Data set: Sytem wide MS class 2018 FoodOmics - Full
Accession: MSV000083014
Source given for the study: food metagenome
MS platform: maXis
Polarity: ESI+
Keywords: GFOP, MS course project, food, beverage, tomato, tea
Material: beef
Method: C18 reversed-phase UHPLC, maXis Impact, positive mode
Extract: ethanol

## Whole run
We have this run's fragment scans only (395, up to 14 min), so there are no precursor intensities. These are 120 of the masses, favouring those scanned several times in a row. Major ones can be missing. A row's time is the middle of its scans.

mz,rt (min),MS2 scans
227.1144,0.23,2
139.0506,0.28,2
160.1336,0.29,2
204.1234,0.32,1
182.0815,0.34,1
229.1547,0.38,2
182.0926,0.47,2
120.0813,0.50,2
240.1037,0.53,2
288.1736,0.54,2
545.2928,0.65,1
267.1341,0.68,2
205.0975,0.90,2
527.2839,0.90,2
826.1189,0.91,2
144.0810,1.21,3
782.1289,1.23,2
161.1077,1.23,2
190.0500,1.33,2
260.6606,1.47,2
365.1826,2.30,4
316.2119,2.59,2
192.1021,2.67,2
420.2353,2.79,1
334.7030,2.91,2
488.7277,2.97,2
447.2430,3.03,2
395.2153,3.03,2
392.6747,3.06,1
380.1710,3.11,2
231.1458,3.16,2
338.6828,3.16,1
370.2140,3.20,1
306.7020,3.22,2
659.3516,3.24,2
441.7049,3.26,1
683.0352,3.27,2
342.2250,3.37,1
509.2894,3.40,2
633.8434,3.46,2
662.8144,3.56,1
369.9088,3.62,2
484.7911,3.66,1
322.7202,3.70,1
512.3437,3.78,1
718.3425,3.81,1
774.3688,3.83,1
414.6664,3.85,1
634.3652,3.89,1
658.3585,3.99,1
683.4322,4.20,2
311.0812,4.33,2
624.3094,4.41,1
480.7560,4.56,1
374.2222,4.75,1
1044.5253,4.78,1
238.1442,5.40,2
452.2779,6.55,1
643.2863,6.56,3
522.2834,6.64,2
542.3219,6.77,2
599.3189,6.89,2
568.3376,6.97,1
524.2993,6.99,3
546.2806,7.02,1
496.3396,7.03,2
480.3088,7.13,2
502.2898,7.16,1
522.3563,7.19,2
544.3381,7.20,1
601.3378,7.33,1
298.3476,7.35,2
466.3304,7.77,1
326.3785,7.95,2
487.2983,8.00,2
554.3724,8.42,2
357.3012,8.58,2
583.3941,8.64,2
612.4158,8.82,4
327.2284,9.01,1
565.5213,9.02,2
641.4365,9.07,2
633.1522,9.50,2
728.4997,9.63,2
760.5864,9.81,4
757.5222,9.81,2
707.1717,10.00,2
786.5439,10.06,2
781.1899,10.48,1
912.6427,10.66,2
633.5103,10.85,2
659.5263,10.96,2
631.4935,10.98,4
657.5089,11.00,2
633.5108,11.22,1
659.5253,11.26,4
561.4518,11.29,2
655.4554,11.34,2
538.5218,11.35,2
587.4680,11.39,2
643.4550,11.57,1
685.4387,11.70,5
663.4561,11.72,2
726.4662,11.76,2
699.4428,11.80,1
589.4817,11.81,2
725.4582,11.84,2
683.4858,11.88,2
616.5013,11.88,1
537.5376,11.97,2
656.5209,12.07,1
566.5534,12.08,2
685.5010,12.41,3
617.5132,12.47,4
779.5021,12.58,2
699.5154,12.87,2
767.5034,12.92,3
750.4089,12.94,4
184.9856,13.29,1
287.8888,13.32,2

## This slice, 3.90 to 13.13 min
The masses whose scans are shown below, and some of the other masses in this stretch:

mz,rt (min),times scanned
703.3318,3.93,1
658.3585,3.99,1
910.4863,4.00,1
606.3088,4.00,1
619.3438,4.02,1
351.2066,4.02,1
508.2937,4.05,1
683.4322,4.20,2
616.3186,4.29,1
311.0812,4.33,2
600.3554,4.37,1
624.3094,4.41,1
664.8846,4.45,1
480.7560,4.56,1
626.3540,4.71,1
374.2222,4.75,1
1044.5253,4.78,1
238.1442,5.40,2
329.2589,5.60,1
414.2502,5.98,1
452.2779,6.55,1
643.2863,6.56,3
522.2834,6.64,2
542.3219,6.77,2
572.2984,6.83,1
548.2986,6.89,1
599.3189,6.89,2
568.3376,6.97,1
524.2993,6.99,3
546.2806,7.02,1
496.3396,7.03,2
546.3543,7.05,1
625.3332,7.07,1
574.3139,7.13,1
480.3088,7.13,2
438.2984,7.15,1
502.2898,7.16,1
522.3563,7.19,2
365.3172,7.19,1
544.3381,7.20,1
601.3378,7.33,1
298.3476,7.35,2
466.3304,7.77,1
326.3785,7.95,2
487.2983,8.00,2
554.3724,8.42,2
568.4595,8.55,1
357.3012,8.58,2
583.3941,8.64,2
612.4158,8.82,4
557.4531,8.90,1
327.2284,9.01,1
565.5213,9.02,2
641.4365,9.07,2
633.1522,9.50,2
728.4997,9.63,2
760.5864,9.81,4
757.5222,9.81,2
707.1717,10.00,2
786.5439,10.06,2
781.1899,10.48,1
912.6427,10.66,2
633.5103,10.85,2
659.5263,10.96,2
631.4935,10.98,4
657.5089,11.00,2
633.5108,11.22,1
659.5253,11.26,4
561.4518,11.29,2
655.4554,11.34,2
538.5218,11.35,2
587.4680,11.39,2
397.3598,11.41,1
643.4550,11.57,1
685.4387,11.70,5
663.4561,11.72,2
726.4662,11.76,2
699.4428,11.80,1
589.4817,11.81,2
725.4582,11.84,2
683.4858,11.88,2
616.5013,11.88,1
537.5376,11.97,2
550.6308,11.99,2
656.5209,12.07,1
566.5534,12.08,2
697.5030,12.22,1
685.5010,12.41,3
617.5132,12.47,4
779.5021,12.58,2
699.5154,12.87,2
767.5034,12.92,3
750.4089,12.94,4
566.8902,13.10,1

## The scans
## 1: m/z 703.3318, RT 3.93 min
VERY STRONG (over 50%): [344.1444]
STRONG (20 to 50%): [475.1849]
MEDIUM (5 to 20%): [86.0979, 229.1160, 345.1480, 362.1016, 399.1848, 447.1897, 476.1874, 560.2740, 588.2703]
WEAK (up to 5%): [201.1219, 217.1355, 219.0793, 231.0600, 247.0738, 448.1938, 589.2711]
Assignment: Ion C30H51N6O11S+, likely [M+H]+ of C30H50N6O11S; structure open. Confidence 0.81.
Peaks:
  560.2740 = C27H38N5O8+
  475.1849 = C14H31N6O10S+
  247.0738 = C13H7N6+
  229.1160 = C5H17N4O6+

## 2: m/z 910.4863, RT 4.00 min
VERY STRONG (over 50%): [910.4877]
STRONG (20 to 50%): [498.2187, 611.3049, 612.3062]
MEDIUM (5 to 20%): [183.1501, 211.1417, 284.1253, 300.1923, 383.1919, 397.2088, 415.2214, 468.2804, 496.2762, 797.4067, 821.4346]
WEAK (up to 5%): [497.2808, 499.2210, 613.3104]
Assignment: Tentative composition C41H68N9O14+. Confidence 0.65.
Peaks:
  910.4877 = C41H68N9O14+ (precursor)
  821.4346 = C39H61N6O13+
  797.4067 = C35H57N8O13+
  300.1923 = C14H26N3O4+
  284.1253 = C12H18N3O5+
  183.1501 = C10H19N2O+

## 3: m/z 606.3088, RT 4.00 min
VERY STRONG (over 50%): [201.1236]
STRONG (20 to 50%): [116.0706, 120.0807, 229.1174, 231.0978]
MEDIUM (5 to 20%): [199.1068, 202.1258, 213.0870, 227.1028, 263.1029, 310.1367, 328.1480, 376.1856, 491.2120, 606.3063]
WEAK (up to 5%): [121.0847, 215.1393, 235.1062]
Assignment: By mass alone: 120.0807 C8H10N+, 116.0706 C5H10NO2+. Possible markers: 120.0807 (phenylalanine immonium).

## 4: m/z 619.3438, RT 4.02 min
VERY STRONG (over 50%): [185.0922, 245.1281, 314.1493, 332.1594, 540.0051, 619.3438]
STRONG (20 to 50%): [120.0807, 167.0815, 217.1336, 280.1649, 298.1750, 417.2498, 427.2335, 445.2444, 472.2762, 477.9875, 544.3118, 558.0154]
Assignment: Losses from the precursor: C2H5NO2 to 544.3118. By mass alone: 120.0807 C8H10N+. Possible markers: 120.0807 (phenylalanine immonium).

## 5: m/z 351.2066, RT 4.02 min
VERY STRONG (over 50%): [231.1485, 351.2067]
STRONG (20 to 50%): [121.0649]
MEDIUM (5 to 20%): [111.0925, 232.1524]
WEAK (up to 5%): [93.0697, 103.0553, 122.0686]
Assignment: The ion is C22H27N2O2+.

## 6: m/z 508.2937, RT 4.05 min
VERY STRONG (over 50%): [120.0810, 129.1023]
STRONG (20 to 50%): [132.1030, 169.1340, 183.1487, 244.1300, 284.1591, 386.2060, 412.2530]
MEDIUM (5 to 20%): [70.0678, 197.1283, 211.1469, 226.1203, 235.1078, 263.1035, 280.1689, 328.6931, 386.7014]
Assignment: By mass alone: 132.1030 C6H14NO2+, 120.0810 C8H10N+. Possible markers: 120.0810 (phenylalanine immonium).

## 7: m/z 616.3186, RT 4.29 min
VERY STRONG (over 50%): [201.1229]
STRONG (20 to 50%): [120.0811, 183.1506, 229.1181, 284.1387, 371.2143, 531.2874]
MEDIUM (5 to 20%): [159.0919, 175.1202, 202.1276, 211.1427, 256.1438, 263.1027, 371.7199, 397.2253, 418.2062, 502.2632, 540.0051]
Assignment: By mass alone: 159.0919 C10H11N2+, 120.0811 C8H10N+. Possible markers: 120.0811 (phenylalanine immonium).

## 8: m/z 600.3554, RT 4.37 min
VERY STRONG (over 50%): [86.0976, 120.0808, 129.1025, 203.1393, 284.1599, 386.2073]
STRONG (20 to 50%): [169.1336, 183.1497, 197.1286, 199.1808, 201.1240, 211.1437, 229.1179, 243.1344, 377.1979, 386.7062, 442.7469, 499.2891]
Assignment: By mass alone: 120.0808 C8H10N+, 86.0976 C5H12N+. Possible markers: 120.0808 (phenylalanine immonium), 86.0976 (leucine or isoleucine immonium).

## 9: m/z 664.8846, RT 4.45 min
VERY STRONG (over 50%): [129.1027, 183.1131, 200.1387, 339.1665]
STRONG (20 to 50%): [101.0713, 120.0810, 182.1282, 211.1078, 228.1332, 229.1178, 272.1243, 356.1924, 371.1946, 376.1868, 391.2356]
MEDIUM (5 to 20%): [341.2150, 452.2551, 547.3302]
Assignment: By mass alone: 120.0810 C8H10N+, 101.0713 C4H9N2O+. Possible markers: 120.0810 (phenylalanine immonium).

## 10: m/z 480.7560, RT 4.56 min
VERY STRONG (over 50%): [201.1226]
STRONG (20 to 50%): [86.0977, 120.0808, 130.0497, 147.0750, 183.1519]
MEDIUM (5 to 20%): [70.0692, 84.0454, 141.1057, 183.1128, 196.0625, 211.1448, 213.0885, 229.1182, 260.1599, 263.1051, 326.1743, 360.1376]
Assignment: By mass alone: 130.0497 C5H8NO3+, 120.0808 C8H10N+, 84.0454 C4H6NO+. Possible markers: 120.0808 (phenylalanine immonium).

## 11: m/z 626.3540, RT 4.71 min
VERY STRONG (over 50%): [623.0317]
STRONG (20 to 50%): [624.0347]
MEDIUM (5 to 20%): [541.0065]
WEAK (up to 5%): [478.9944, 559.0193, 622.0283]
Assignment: The ion is C32H52NO11+. Some main peaks are unassigned, so the spectrum may be mixed.

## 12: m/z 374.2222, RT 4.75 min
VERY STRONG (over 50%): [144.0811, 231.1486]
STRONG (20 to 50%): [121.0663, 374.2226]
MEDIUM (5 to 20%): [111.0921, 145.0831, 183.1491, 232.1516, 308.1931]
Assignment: By mass alone: 144.0811 C10H10N+, 111.0921 C6H11N2+.

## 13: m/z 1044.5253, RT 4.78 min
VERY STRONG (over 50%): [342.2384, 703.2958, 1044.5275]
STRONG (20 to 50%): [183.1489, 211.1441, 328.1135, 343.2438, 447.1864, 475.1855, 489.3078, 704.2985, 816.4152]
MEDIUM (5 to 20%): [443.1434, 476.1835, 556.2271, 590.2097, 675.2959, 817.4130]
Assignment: Tentative composition C49H74N9O16+. Confidence 0.69.
Peaks:
  1044.5275 = C49H74N9O16+ (precursor)
  342.2384 = C13H28N9O2+

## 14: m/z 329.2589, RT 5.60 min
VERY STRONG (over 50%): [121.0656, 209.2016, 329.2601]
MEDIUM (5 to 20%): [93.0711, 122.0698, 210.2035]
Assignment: Ion C21H33N2O+, likely [M+H]+ of C21H32N2O; structure open. Confidence 0.87.
Peaks:
  329.2601 = C21H33N2O+ (precursor)
  209.2016 = C13H25N2+
  121.0656 = C8H9O+
  93.0711 = C7H9+

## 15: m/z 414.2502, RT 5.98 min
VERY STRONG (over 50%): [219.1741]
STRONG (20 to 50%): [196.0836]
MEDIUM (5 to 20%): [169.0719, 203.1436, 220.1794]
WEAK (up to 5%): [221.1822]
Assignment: Unknown.

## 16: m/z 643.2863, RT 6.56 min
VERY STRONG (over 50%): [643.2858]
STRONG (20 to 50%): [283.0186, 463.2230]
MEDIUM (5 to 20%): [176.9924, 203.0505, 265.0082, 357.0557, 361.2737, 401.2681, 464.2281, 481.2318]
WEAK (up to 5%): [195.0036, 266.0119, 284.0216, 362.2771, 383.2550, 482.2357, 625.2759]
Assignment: The ion is C29H49NaO12P+.

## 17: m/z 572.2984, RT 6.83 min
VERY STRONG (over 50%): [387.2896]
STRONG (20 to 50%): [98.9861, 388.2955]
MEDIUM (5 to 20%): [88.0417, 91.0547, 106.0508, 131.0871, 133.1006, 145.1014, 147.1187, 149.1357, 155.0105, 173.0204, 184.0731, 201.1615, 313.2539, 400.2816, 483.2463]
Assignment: Tentatively the lipid LPS 22:5 (C28H46NO9P, [M+H]+). Confidence 0.65.
Peaks:
  387.2896 = C25H39O3+
  313.2539 = C22H33O+
  155.0105 = C3H8O5P+
  145.1014 = C11H13+
  131.0871 = C10H11+
  106.0508 = C3H8NO3+
  91.0547 = C7H7+

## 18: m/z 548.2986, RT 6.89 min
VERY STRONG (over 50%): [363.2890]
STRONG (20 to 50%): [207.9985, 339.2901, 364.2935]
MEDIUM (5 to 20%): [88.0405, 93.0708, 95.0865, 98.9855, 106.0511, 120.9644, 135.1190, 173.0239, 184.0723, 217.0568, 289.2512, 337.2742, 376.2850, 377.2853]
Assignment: The ion is C26H47NO9P+.

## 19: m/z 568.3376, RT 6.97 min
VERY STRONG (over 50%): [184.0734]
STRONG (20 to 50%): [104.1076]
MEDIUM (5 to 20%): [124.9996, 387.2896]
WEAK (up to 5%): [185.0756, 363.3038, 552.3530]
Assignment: Likely the lipid LPC 22:6 (C30H50NO7P, [M+H]+). Confidence 0.82.
Peaks:
  387.2896 = C25H39O3+
  184.0734 = C5H15NO4P+
  124.9996 = C2H6O4P+
  104.1076 = C5H14NO+

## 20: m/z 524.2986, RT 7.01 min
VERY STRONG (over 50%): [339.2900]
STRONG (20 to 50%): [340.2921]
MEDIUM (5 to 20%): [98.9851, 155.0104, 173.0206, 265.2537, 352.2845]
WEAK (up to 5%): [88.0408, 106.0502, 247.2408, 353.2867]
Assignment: C24H46NO9P, [M+H]+: LPS 18:1 or an isomer (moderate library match). (lysophosphatidylserine).
Peaks:
  352.2845 = C21H38NO3+
  339.2900 = C21H39O3+
  265.2537 = C18H33O+
  155.0104 = C3H8O5P+
  106.0502 = C3H8NO3+
  98.9851 = H4O4P+

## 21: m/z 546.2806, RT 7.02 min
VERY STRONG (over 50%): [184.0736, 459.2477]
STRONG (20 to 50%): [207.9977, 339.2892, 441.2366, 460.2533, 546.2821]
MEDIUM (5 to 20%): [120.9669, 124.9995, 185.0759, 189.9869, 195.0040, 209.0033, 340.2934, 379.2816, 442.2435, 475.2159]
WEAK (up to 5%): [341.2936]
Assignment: Comes out with scan 20, and together they fit one molecule, C24H46NO9P, as [M+H]+ there and [M+Na]+ here. The ion is then C24H46NNaO9P+.

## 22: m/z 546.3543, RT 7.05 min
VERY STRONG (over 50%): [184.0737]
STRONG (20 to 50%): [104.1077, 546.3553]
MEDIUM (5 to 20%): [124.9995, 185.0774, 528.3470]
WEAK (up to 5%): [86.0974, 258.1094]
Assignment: [M+H]+ of LPC 20:3, C28H52NO7P (rule-based lipid annotation).
Peaks:
  546.3553 = C28H53NO7P+ (precursor)
  528.3470 = C28H51NO6P+
  184.0737 = C5H15NO4P+
  124.9995 = C2H6O4P+
  104.1077 = C5H14NO+

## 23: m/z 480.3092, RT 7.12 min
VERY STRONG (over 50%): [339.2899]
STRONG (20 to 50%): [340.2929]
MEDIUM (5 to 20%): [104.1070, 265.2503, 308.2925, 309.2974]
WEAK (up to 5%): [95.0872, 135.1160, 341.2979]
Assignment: Fragments are those of a lysophosphatidylethanolamine. Mass fits LPE 18:1, C23H46NO7P, as [M+H]+.
Peaks:
  339.2899 = C21H39O3+

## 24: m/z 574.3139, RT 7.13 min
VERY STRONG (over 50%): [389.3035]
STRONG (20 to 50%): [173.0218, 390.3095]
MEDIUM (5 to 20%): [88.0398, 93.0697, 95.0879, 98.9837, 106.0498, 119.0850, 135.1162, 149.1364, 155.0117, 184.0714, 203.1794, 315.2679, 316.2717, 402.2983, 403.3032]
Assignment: Tentative composition C28H49NO9P+. This scan alone may not settle the call.

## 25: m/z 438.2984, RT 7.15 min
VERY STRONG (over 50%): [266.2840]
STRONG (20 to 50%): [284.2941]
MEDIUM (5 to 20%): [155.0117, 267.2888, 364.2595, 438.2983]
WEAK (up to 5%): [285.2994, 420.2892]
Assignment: Tentative composition C21H45NO6P+. This scan alone may not settle the call.

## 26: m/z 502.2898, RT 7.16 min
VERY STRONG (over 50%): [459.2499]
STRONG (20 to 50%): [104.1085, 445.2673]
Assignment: Elutes with scan 23, and together they fit one molecule, C23H46NO7P, as [M+H]+ there and [M+Na]+ here. Likely the lipid LPE 18:1 (C23H46NO7P, [M+Na]+). Confidence 0.74.
Peaks:
  459.2499 = C21H41NaO7P+
  104.1085 = C5H14NO+

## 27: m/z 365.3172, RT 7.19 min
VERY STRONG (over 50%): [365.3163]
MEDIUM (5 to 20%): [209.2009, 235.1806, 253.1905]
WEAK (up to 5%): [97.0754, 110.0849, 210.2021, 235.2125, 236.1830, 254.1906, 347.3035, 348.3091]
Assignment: The ion is C22H41N2O2+. This scan alone may not settle the call.

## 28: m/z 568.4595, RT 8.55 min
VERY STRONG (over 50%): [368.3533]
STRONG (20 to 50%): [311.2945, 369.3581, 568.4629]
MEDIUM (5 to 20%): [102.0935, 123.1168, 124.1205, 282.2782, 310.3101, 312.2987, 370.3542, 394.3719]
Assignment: Ion C33H62NO6+, likely [M+H]+ of C33H61NO6; structure open. This scan alone may not settle the call. Confidence 0.79.
Peaks:
  568.4629 = C33H62NO6+ (precursor)
  368.3533 = C23H46NO2+
  311.2945 = C20H39O2+
  123.1168 = C9H15+
Possible structures for C33H61NO6 [M+H]+ (probability):
  16% CCCCCCCCCCCCCCCCCC(=O)OCCN1C(C)(C)CC(OC(=O)CCC(=O)O)CC1(C)C (in silico)
  84% something else

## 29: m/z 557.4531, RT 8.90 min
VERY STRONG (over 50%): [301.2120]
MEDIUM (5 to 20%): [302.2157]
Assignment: Tentative composition C31H61N2O6+. This scan alone may not settle the call.

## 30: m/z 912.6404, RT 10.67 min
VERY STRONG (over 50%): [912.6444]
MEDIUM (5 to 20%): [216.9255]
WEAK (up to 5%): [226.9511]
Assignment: Tentative composition C48H91NNaO13+. This scan alone may not settle the call.

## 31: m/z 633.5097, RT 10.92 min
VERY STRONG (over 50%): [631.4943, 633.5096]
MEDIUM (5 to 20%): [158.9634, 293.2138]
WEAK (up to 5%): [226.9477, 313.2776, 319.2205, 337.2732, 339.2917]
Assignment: Tentative composition C37H70NaO6+.

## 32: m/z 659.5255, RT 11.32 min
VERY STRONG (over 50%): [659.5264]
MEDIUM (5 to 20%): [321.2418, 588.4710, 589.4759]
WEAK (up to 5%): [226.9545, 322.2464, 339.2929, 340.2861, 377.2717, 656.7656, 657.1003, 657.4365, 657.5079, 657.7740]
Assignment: Tentative composition C39H72NaO6+. This scan alone may not settle the call.

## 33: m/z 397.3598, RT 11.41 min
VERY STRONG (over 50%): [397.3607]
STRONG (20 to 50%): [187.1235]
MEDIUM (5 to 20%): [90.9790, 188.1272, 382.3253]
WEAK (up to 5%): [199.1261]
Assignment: Tentative composition C27H45N2+. Confidence 0.61.
Peaks:
  397.3607 = C27H45N2+ (precursor)
  187.1235 = C12H15N2+
Possible structures for C27H45N2 [M]+ (probability):
  7% 1-pentadecyl-3-phenyl-2-propylimidazol-1-ium, CCCCCCCCCCCCCCC[n+]1ccn(-c2ccccc2)c1CCC
  7% 1-pentadecyl-3-phenyl-2-propan-2-ylimidazol-1-ium, CCCCCCCCCCCCCCC[n+]1ccn(-c2ccccc2)c1C(C)C
  5% CCCCCCCCCCCCCCC[n+]1ccn(-c2c(C)cc(C)cc2C)c1 (in silico)
  81% something else

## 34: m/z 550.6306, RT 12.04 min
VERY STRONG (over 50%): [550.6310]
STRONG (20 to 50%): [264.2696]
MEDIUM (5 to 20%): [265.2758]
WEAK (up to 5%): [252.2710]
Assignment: Tentative composition C38H80N+.

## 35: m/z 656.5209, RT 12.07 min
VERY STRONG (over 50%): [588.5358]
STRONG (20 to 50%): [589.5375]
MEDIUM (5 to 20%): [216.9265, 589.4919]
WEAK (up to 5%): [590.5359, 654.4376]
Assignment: Reads as inorganic or metal-containing ion. Confidence 0.80.

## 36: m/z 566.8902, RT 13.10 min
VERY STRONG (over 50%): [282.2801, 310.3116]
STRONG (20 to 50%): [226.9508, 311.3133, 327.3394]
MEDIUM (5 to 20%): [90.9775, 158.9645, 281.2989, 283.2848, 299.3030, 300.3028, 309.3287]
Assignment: Reads as salt cluster ion. This scan alone may not settle the call. Confidence 0.76.

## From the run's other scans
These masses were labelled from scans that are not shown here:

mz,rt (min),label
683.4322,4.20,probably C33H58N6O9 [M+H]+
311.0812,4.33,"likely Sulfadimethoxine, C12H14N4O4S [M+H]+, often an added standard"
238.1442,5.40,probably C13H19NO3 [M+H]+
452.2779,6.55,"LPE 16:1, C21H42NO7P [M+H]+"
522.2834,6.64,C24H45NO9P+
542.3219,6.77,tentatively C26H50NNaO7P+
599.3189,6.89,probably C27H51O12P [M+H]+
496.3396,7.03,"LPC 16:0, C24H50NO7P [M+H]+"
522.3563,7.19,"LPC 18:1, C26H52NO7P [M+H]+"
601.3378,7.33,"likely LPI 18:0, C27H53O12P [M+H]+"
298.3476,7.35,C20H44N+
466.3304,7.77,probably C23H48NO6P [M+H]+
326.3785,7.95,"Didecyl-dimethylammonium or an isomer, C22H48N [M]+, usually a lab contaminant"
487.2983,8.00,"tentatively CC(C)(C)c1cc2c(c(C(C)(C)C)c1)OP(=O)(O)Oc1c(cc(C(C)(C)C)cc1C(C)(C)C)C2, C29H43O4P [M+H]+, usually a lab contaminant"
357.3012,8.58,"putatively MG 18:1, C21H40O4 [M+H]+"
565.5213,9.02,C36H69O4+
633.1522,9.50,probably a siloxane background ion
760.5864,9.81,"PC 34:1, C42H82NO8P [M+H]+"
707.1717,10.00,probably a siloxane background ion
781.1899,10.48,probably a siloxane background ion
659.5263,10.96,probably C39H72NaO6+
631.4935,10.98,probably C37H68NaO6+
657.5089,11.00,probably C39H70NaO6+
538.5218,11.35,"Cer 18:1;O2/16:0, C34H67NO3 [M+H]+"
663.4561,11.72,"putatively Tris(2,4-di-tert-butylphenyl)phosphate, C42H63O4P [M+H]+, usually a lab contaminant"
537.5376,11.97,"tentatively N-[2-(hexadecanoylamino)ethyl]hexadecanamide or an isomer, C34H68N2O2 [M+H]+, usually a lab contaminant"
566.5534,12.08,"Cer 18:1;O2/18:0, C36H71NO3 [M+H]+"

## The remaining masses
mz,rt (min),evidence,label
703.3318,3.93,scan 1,probably C30H50N6O11S [M+H]+
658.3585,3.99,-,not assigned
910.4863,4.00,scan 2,tentatively C41H68N9O14+
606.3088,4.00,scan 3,not assigned
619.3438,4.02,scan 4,not assigned
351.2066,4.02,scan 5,probably C22H27N2O2+
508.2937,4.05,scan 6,not assigned
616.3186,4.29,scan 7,not assigned
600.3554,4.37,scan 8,not assigned
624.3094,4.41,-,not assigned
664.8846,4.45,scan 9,not assigned
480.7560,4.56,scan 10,not assigned
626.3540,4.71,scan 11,probably C32H52NO11+ (the spectrum may be mixed)
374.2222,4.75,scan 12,not assigned
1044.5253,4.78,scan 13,tentatively C49H74N9O16+
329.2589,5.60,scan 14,probably C21H32N2O [M+H]+
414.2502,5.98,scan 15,not assigned
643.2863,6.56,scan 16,probably C29H49NaO12P+
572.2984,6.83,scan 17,"tentatively LPS 22:5, C28H46NO9P [M+H]+"
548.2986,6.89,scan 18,probably C26H47NO9P+
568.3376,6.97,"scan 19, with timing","likely LPC 22:6, C30H50NO7P [M+H]+, though it may just be [M+Na]+ of the molecule that gives 546.3543 (LPC 20:3)"
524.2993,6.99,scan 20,"tentatively LPS 18:1 or an isomer, C24H46NO9P [M+H]+"
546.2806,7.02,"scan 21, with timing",probably [M+Na]+ of the molecule that gives 524.2993 (tentatively LPS 18:1 or an isomer)
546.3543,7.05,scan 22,"LPC 20:3, C28H52NO7P [M+H]+"
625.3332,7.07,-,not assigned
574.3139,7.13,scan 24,tentatively C28H49NO9P+
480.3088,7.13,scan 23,"LPE 18:1, C23H46NO7P [M+H]+"
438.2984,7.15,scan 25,tentatively C21H45NO6P+
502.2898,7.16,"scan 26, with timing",probably [M+Na]+ of the molecule that gives 480.3088 (LPE 18:1)
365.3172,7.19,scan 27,probably C22H41N2O2+
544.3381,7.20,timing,probably [M+Na]+ of the molecule that gives 522.3563 (LPC 18:1)
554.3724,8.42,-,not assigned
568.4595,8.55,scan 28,probably C33H61NO6 [M+H]+
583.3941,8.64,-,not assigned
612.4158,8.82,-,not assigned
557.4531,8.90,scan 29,tentatively C31H61N2O6+
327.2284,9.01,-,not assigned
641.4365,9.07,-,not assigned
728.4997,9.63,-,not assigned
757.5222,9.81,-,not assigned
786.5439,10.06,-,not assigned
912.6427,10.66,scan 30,tentatively C48H91NNaO13+
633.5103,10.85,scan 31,tentatively C37H70NaO6+
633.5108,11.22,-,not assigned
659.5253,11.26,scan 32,tentatively C39H72NaO6+
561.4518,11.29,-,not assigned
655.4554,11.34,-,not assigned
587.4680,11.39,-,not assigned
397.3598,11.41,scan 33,tentatively C27H45N2+
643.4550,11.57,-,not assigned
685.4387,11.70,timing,"probably [M+Na]+ of the molecule that gives 663.4561 (putatively Tris(2,4-di-tert-butylphenyl)phosphate), usually a lab contaminant"
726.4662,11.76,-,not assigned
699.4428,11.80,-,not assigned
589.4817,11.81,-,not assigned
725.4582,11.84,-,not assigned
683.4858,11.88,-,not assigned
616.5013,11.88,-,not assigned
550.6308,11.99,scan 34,tentatively C38H80N+
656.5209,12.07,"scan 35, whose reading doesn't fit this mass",not assigned
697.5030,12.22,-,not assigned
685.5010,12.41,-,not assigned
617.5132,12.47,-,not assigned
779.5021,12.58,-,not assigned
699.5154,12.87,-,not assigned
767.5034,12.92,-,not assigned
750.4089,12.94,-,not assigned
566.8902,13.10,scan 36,probably a salt cluster ion

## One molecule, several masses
- At 6.99 min, 2 masses probably come from one molecule, tentatively LPS 18:1 or an isomer (C24H46NO9P): 524.2993 [M+H]+ and 546.2806 [M+Na]+.
- At 7.13 min, 2 masses probably come from one molecule, LPE 18:1 (C23H46NO7P): 480.3088 [M+H]+ and 502.2898 [M+Na]+.
- At 7.19 min, 2 masses probably come from one molecule, LPC 18:1 (C26H52NO7P): 522.3563 [M+H]+ and 544.3381 [M+Na]+.
- At 11.72 min, 2 masses probably come from one molecule, putatively Tris(2,4-di-tert-butylphenyl)phosphate (C42H63O4P), usually a lab contaminant: 663.4561 [M+H]+ and 685.4387 [M+Na]+.